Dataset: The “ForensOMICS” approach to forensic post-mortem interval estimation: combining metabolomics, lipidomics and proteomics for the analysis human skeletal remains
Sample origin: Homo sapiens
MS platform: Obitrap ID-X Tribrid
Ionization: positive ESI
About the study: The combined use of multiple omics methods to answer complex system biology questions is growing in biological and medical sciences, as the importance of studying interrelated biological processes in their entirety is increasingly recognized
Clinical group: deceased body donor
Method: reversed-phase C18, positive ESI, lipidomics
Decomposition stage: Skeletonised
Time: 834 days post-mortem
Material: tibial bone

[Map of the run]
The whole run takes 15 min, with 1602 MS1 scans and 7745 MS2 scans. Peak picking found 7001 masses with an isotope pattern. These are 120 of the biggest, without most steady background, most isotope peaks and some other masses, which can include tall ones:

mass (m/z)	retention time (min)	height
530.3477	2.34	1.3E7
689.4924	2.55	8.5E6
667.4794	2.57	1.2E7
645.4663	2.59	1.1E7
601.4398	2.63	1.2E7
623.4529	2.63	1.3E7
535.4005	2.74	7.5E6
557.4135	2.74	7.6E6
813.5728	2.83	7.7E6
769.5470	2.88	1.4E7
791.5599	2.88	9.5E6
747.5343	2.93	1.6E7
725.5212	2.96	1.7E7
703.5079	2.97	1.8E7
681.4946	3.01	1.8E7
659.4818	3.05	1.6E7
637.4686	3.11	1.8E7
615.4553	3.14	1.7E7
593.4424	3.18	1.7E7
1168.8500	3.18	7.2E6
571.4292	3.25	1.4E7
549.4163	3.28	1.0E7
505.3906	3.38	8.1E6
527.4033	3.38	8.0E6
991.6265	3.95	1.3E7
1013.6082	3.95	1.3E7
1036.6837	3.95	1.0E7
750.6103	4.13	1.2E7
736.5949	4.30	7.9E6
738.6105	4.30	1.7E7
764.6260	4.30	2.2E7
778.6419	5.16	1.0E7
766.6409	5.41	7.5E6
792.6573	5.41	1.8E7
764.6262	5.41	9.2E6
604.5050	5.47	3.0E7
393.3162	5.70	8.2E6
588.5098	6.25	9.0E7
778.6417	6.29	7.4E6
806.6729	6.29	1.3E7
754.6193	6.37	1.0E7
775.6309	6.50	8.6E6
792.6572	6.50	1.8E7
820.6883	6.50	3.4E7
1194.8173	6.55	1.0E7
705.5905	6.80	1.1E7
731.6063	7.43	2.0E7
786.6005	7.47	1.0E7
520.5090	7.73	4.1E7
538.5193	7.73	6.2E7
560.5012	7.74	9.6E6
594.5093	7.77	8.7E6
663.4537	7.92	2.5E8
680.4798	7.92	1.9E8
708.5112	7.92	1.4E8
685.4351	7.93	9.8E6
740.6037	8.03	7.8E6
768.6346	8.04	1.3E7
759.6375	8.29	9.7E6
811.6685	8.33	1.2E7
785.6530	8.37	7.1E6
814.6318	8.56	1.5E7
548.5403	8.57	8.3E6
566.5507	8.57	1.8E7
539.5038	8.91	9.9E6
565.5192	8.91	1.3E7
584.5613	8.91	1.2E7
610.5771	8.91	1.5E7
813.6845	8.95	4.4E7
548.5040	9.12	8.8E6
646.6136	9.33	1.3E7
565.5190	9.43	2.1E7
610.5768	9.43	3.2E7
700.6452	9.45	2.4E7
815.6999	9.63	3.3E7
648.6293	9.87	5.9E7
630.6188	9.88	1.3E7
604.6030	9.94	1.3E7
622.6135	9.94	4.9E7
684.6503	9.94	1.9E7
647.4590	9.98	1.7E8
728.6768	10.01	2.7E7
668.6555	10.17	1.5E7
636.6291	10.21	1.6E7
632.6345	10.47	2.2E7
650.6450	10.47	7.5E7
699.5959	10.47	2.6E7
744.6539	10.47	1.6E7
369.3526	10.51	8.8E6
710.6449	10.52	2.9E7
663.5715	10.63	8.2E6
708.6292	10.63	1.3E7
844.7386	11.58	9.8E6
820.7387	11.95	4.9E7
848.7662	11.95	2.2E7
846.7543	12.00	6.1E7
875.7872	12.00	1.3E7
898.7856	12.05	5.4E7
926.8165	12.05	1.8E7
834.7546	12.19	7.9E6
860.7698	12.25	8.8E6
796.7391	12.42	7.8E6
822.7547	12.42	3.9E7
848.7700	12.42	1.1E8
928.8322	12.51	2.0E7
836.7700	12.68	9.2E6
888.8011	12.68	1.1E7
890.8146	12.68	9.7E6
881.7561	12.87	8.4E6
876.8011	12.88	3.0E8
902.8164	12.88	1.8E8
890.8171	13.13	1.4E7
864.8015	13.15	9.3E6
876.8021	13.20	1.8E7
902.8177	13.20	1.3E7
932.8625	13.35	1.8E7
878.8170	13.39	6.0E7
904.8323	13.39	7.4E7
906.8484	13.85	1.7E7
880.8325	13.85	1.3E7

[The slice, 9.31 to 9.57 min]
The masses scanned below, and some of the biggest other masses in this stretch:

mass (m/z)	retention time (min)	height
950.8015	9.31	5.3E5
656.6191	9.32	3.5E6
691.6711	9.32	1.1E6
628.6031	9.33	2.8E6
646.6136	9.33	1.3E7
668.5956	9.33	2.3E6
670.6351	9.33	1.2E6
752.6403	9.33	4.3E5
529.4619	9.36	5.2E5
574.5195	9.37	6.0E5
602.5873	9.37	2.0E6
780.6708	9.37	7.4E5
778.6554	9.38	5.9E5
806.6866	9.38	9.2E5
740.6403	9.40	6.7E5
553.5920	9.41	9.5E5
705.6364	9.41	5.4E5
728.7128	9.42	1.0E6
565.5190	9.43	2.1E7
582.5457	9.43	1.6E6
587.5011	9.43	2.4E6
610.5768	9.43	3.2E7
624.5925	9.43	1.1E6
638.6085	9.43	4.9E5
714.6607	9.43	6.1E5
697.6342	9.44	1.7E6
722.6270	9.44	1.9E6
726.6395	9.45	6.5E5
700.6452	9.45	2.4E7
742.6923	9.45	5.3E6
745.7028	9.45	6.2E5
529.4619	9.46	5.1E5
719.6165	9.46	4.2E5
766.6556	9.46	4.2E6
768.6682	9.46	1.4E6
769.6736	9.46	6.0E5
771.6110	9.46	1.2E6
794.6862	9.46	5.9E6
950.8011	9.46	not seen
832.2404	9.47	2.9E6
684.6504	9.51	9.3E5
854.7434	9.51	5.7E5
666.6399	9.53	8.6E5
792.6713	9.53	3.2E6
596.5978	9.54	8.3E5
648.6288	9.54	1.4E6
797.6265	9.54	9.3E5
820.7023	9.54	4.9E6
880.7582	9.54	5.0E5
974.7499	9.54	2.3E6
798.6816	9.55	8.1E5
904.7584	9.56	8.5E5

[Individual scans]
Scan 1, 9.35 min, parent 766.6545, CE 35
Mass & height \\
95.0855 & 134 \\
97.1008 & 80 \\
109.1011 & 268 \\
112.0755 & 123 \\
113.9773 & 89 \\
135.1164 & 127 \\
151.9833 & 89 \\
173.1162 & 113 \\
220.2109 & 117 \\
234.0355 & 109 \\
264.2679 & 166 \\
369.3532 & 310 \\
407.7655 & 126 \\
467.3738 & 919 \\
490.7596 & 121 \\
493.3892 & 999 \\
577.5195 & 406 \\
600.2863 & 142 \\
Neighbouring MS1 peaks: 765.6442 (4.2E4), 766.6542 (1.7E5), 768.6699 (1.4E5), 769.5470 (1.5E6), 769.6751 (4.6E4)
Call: Best ion formula, uncertain: C46H88NO7+.
Fragment ions:
- 95.0855 C7H11+
- 97.1008 C7H13+
- 109.1011 C8H13+
- 135.1164 C10H15+
- 151.9833 C2H2NO7+
- 173.1162 C9H17O3+
- 264.2679 C18H34N+
- 467.3738 C28H51O5+
- 493.3892 C30H53O5+
- 577.5195 C37H69O4+

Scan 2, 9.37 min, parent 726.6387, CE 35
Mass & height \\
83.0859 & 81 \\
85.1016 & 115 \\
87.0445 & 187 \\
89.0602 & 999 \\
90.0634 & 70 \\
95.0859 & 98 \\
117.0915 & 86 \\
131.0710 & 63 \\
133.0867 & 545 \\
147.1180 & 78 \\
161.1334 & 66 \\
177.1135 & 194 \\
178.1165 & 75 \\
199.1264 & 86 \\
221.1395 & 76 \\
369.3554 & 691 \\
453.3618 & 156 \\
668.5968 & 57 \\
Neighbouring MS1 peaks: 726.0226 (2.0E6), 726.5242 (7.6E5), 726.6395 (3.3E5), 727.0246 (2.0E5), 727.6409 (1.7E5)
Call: Fragments with one fitting formula: 117.0915 C6H13O2+, 95.0859 C7H11+, 89.0602 C4H9O2+, 87.0445 C4H7O2+, 85.1016 C6H13+, 83.0859 C6H11+. Possible markers: 89.0602 (polyethylene glycol unit). Formula: undetermined. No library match. The spectrum may be mixed.

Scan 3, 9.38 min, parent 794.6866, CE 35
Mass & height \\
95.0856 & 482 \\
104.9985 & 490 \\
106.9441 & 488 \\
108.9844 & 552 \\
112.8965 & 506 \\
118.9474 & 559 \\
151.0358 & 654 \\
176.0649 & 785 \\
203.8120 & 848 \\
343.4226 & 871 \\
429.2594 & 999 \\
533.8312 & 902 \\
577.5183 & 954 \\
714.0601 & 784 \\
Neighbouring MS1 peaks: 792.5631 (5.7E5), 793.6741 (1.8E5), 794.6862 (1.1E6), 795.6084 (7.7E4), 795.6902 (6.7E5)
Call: Best ion formula, uncertain: C48H92NO7+. This scan alone may not settle the call.

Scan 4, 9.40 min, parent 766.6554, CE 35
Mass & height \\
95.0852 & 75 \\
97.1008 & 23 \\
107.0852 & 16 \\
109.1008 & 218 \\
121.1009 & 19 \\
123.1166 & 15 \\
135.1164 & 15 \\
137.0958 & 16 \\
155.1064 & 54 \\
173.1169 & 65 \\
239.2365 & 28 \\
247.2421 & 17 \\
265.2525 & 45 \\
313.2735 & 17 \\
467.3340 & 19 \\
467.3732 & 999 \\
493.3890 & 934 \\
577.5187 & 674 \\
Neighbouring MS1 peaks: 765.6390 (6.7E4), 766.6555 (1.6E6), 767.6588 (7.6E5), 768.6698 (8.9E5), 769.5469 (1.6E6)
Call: Best ion formula, uncertain: C46H88NO7+.
Fragment ions:
- 95.0852 C7H11+
- 109.1008 C8H13+
- 155.1064 C9H15O2+
- 173.1169 C9H17O3+
- 265.2525 C18H33O+
- 467.3732 C28H51O5+
- 493.3890 C30H53O5+
- 577.5187 C37H69O4+

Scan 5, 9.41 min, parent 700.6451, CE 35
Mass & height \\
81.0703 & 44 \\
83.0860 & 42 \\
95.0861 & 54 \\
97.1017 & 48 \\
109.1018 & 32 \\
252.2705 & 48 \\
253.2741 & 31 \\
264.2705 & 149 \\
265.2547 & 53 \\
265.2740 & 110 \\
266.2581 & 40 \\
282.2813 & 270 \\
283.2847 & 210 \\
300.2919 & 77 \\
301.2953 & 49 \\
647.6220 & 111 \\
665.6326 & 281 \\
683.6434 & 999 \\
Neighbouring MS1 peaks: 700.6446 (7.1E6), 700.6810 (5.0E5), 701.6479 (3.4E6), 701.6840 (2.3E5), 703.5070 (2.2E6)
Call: Ion formula C42H86NO6+; adduct and structure open. Estimated probability 0.91.
Fragment ions:
- 81.0703 C6H9+
- 83.0860 C6H11+
- 95.0861 C7H11+
- 97.1017 C7H13+

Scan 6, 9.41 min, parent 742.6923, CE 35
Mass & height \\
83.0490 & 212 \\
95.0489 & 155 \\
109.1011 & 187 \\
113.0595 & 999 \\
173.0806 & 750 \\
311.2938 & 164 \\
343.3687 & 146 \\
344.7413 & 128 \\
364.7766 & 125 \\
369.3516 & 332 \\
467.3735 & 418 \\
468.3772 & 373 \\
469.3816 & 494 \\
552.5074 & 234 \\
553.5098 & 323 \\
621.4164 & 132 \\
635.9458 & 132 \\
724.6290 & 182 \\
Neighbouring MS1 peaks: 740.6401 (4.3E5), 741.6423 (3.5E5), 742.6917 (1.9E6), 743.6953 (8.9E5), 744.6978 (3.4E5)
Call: Fragments with one fitting formula: 113.0595 C6H9O2+, 109.1011 C8H13+, 95.0489 C6H7O+, 83.0490 C5H7O+. Formula: undetermined. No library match.

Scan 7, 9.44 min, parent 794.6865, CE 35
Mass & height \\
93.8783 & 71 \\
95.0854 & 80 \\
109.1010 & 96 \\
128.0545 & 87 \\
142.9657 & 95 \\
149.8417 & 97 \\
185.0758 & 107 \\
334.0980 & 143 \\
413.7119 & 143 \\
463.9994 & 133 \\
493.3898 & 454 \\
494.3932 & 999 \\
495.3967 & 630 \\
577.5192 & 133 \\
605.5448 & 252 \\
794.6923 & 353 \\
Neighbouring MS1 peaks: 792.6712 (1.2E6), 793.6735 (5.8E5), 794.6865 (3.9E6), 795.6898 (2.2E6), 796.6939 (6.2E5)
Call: Best ion formula, uncertain: C48H92NO7+.

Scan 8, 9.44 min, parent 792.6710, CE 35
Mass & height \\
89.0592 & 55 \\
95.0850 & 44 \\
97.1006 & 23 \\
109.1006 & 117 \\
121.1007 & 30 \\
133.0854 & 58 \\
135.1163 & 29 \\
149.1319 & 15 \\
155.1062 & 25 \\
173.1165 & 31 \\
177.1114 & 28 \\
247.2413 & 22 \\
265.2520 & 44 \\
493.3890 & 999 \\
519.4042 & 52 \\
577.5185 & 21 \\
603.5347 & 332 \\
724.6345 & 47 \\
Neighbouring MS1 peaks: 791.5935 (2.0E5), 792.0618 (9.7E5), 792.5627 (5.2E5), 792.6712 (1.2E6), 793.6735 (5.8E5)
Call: Likely formula C48H86O7 ([M+NH4]+, ion C48H90NO7+). Estimated probability 0.96. The spectrum may be mixed.
Fragment ions:
- 95.0850 C7H11+
- 109.1006 C8H13+
- 265.2520 C18H33O+
- 493.3890 C30H53O5+
- 519.4042 C32H55O5+
- 603.5347 C39H71O4+

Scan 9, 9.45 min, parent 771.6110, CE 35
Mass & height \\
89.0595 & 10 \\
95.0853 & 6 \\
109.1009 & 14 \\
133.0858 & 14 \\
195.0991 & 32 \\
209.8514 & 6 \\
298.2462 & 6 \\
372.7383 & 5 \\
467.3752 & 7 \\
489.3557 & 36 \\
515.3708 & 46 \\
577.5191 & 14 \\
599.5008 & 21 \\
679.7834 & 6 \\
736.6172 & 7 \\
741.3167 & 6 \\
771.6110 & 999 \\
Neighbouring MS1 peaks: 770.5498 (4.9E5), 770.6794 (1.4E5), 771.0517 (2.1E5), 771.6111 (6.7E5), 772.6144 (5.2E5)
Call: Best ion formula, uncertain: C46H84NaO7+.
Fragment ions:
- 95.0853 C7H11+
- 109.1009 C8H13+
- 195.0991 C9H16NaO3+
- 515.3708 C30H52NaO5+
- 577.5191 C37H69O4+
- 771.6110 C46H84NaO7+ precursor

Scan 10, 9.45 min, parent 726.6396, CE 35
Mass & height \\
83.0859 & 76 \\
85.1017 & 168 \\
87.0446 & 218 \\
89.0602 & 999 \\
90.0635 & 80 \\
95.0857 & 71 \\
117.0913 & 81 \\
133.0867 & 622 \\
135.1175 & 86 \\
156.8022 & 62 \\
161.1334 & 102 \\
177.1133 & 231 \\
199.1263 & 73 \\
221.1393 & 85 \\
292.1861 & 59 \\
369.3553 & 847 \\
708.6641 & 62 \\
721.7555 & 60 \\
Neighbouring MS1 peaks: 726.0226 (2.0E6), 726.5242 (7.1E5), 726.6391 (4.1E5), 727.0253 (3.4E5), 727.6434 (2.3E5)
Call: Fragments with one fitting formula: 117.0913 C6H13O2+, 95.0857 C7H11+, 89.0602 C4H9O2+, 87.0446 C4H7O2+, 85.1017 C6H13+, 83.0859 C6H11+. Possible markers: 89.0602 (polyethylene glycol unit). Formula: undetermined. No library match. The spectrum may be mixed.

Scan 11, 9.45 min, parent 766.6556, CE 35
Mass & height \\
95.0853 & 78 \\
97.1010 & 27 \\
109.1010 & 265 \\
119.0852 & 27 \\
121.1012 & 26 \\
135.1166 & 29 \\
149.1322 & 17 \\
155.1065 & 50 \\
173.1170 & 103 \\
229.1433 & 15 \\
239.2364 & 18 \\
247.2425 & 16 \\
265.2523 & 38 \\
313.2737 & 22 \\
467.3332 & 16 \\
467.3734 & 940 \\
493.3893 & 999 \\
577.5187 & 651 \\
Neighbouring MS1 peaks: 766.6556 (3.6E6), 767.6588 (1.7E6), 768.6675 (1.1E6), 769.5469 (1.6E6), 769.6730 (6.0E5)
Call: Best ion formula, uncertain: C46H88NO7+.
Fragment ions:
- 95.0853 C7H11+
- 109.1010 C8H13+
- 155.1065 C9H15O2+
- 173.1170 C9H17O3+
- 467.3734 C28H51O5+
- 493.3893 C30H53O5+
- 577.5187 C37H69O4+

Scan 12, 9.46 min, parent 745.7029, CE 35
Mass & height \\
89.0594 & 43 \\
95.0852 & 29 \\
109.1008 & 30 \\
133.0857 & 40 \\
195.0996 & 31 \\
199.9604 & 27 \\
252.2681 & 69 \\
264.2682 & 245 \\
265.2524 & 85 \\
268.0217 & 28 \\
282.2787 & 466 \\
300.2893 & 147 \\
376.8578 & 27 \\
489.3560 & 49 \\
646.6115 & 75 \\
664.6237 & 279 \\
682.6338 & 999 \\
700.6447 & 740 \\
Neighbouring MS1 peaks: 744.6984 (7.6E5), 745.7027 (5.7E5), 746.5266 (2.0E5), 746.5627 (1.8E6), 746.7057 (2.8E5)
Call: Precursor loses C2H7N to 700.6447. Ranked ion formulas (unconfirmed): C44H93N2O6+ 0.77. Under C44H93N2O6+: assigned product ions: 700.6447 C42H86NO6+, 682.6338 C42H84NO5+, 664.6237 C42H82NO4+, 646.6115 C42H80NO3+, 300.2893 C18H38NO2+, 282.2787 C18H36NO+, 265.2524 C18H33O+, 264.2682 C18H34N+, 252.2681 C17H34N+. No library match.

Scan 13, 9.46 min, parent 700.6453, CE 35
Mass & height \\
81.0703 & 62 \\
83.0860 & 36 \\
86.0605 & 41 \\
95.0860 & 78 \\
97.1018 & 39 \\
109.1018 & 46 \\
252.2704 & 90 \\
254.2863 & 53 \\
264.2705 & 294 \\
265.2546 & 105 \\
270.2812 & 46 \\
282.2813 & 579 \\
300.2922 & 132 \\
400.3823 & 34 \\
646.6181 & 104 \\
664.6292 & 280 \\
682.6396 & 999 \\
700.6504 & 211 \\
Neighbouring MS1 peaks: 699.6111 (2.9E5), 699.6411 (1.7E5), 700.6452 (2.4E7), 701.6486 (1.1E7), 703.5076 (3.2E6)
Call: Best ion formula, uncertain: C42H86NO6+. This scan alone may not settle the call.

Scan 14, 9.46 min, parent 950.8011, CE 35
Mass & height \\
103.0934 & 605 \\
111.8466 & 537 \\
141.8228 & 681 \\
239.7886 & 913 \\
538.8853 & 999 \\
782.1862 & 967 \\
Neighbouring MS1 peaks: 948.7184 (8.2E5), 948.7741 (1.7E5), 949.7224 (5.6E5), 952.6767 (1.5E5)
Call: Best ion formula, uncertain: C57H108NO9+. This scan alone may not settle the call. Much of the strong signal is not assigned to this ion.

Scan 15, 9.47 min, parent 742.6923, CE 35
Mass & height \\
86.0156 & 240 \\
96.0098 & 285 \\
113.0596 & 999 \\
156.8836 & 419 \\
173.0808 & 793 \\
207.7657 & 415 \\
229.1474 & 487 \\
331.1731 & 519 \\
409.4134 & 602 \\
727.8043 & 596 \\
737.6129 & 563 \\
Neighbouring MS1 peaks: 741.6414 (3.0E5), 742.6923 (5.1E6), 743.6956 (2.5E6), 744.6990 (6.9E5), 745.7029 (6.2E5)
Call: Fragments with one fitting formula: 173.0808 C8H13O4+, 113.0596 C6H9O2+. Formula: undetermined. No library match.

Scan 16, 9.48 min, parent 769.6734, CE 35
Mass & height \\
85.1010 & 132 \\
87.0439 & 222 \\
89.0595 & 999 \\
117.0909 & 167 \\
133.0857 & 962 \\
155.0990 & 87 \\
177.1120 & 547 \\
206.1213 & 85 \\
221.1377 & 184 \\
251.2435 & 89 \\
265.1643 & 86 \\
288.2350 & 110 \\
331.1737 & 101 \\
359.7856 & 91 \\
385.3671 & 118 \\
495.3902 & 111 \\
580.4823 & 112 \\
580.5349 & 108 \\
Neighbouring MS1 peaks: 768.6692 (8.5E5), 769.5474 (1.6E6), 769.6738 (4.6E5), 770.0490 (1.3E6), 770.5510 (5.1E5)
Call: Fragments with one fitting formula: 117.0909 C6H13O2+, 89.0595 C4H9O2+, 87.0439 C4H7O2+, 85.1010 C6H13+. Possible markers: 89.0595 (polyethylene glycol unit). Formula: undetermined. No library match. The spectrum may be mixed.

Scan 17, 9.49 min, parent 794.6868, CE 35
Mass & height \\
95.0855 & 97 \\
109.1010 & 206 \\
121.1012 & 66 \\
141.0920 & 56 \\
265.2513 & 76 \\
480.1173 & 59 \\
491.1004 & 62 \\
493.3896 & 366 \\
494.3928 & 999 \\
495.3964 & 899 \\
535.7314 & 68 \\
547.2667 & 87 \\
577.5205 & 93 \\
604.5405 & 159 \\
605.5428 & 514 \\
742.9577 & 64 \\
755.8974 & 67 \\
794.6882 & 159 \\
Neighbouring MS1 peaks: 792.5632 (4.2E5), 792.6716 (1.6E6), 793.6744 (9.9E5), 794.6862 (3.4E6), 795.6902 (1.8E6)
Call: Best ion formula, uncertain: C48H92NO7+.

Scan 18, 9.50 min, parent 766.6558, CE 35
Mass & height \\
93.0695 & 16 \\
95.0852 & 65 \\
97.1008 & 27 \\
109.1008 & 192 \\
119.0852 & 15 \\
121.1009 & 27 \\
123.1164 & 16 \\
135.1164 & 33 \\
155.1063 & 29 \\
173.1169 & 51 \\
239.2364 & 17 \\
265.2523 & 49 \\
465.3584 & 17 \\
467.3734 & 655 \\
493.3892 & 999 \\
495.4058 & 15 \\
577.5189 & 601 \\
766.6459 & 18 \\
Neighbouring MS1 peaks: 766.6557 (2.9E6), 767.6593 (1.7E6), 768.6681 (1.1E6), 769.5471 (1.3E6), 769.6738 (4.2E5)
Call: Best ion formula, uncertain: C46H88NO7+.
Fragment ions:
- 95.0852 C7H11+
- 109.1008 C8H13+
- 173.1169 C9H17O3+
- 265.2523 C18H33O+
- 467.3734 C28H51O5+
- 493.3892 C30H53O5+
- 577.5189 C37H69O4+
- 766.6459 C46H88NO7+ precursor

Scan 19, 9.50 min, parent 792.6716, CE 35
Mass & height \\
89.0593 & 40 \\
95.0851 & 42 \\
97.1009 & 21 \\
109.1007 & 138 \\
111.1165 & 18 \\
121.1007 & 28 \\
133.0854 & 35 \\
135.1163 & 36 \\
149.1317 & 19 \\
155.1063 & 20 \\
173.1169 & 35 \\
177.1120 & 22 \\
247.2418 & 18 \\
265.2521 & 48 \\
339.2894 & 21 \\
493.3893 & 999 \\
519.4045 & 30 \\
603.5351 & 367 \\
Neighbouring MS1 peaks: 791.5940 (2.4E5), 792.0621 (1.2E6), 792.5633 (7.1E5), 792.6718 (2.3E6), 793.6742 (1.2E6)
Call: Likely formula C48H86O7 ([M+NH4]+, ion C48H90NO7+). Estimated probability 0.96.
Fragment ions:
- 95.0851 C7H11+
- 109.1007 C8H13+
- 265.2521 C18H33O+
- 493.3893 C30H53O5+
- 603.5351 C39H71O4+

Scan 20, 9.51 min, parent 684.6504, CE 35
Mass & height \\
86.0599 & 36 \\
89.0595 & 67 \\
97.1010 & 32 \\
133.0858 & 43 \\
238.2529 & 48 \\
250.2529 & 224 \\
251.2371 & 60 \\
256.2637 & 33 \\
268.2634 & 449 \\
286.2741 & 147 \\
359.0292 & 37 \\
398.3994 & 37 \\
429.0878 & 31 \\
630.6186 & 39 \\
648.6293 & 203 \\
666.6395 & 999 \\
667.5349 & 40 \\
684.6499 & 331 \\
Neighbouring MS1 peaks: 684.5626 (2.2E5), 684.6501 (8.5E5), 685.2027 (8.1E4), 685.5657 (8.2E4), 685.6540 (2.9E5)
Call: Likely formula C42H85NO5 ([M+H]+, ion C42H86NO5+). Estimated probability 0.97.
Fragment ions:
- 238.2529 C16H32N+
- 250.2529 C17H32N+
- 251.2371 C17H31O+
- 268.2634 C17H34NO+
- 286.2741 C17H36NO2+
- 648.6293 C42H82NO3+ (2 H2O lost)
- 666.6395 C42H84NO4+ (H2O lost)
- 684.6499 C42H86NO5+ precursor

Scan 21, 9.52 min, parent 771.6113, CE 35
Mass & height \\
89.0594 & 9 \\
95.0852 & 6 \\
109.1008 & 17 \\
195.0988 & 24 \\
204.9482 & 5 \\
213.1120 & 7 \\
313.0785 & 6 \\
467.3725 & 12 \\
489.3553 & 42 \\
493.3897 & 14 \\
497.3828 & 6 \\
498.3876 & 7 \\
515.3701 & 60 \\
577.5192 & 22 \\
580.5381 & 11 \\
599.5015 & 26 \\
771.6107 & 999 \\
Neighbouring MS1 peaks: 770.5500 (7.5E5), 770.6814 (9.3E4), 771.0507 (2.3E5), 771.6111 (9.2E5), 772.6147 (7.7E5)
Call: Best ion formula, uncertain: C46H84NaO7+.
Fragment ions:
- 95.0852 C7H11+
- 109.1008 C8H13+
- 195.0988 C9H16NaO3+
- 213.1120 C11H17O4+
- 467.3725 C28H51O5+
- 493.3897 C30H53O5+
- 497.3828 C29H53O6+
- 515.3701 C30H52NaO5+
- 577.5192 C37H69O4+
- 771.6107 C46H84NaO7+ precursor

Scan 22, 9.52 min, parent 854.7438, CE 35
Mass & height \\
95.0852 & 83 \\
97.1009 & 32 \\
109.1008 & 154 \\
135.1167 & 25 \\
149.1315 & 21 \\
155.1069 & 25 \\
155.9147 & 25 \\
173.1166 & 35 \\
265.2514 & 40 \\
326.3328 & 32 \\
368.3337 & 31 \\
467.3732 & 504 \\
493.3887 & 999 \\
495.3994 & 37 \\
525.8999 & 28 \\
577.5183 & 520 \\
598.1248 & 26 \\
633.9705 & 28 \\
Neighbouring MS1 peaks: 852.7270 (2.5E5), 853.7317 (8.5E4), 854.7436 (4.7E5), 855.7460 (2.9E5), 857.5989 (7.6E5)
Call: Fragments with one fitting formula: 109.1008 C8H13+, 95.0852 C7H11+. Formula: undetermined. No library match.

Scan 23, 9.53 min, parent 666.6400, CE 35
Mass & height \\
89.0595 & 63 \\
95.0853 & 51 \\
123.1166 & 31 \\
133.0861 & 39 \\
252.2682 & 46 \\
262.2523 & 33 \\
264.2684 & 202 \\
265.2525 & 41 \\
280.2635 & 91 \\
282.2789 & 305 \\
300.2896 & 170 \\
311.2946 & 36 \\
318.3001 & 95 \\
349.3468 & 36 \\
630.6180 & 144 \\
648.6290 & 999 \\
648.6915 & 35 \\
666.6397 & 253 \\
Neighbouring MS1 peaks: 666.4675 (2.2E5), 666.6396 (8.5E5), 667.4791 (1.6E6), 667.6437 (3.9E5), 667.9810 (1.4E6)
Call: Elutes with scan 20, whose fragments include this mass, so it may be a piece formed before the scan. From this scan alone: Ion formula C42H84NO4+; adduct and structure open. Estimated probability 1.00.
Fragment ions:
- 95.0853 C7H11+
- 252.2682 C17H34N+
- 264.2684 C18H34N+
- 265.2525 C18H33O+
- 280.2635 C18H34NO+
- 282.2789 C18H36NO+
- 300.2896 C18H38NO2+
- 318.3001 C18H40NO3+
- 630.6180 C42H80NO2+ (2 H2O lost)
- 648.6290 C42H82NO3+ (H2O lost)
- 666.6397 C42H84NO4+ precursor

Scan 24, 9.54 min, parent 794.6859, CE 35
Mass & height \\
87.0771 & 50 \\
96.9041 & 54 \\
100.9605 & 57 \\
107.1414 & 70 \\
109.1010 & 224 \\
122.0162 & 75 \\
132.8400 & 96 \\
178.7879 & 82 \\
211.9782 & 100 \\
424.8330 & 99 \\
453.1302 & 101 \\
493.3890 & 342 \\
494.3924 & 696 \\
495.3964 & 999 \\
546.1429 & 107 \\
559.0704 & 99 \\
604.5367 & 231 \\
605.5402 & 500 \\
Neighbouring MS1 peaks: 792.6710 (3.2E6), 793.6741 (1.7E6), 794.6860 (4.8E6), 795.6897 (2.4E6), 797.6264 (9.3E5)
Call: Best ion formula, uncertain: C48H92NO7+.

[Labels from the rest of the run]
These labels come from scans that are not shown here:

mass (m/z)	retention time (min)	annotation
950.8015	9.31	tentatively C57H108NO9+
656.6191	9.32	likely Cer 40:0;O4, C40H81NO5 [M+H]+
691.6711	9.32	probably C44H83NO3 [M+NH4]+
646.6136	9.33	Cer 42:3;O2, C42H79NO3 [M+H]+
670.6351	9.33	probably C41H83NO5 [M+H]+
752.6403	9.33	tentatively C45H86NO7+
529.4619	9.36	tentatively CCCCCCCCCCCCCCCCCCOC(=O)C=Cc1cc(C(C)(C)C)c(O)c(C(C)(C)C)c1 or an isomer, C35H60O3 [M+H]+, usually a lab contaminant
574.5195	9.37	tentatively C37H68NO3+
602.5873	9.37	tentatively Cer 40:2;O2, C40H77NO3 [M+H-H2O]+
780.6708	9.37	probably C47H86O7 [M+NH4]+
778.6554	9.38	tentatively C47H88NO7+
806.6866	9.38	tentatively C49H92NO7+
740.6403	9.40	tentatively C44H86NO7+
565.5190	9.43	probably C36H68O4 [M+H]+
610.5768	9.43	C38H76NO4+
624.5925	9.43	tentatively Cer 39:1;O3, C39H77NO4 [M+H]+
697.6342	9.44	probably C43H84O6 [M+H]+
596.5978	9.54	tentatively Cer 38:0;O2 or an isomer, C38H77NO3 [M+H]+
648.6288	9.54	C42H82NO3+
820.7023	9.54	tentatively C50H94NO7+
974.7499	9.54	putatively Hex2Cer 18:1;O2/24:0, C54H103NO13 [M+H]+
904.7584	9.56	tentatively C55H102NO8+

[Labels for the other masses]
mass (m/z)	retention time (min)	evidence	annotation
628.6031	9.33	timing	probably [M+H-H2O]+ of the molecule that gives 646.6136 (Cer 42:3;O2)
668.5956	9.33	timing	probably [M+Na]+ of the molecule that gives 646.6136 (Cer 42:3;O2)
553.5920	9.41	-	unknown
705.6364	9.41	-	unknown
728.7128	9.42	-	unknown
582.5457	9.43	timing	probably [M+NH4]+ of the molecule that gives 565.5190 (C36H68O4)
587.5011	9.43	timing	probably [M+Na]+ of the molecule that gives 565.5190 (C36H68O4)
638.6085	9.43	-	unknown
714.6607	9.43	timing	probably [M+NH4]+ of the molecule that gives 697.6342 (C43H84O6)
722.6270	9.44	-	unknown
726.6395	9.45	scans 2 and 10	unknown
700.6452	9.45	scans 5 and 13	C42H86NO6+
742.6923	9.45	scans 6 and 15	unknown
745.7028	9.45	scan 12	unknown
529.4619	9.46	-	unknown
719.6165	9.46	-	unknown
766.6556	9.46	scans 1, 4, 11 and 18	tentatively C46H88NO7+
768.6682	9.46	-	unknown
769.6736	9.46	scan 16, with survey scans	probably an isotope peak of 768.6682
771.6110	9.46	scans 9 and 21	tentatively C46H84NaO7+
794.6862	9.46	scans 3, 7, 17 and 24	tentatively C48H92NO7+
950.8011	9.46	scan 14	tentatively C57H108NO9+ (the spectrum may be mixed) (not in the survey scan, so doubtful)
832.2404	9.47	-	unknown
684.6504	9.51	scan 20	probably C42H85NO5 [M+H]+
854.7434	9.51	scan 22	unknown
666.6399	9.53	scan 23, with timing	C42H84NO4+, probably an in-source fragment of the molecule that gives 684.6504 (C42H85NO5)
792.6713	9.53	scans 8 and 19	probably C48H86O7 [M+NH4]+ (the spectrum may be mixed)
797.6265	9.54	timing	probably [M+Na]+ of the molecule that gives 792.6713 (C48H86O7)
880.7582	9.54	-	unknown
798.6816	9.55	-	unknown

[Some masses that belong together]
- At 9.33 min, 3 masses probably come from one molecule, Cer 42:3;O2 (C42H79NO3): 646.6136 [M+H]+, 668.5956 [M+Na]+ and 628.6031 [M+H-H2O]+.
- At 9.43 min, 3 masses probably come from one molecule, C36H68O4: 565.5190 [M+H]+, 587.5011 [M+Na]+ and 582.5457 [M+NH4]+.
- At 9.44 min, 2 masses probably come from one molecule, C43H84O6: 697.6342 [M+H]+ and 714.6607 [M+NH4]+.
- At 9.51 min, 2 masses probably come from one molecule, C42H85NO5: 684.6504 [M+H]+ and 666.6399 fragment.
- At 9.53 min, 2 masses probably come from one molecule, C48H86O7: 792.6713 [M+NH4]+ and 797.6265 [M+Na]+.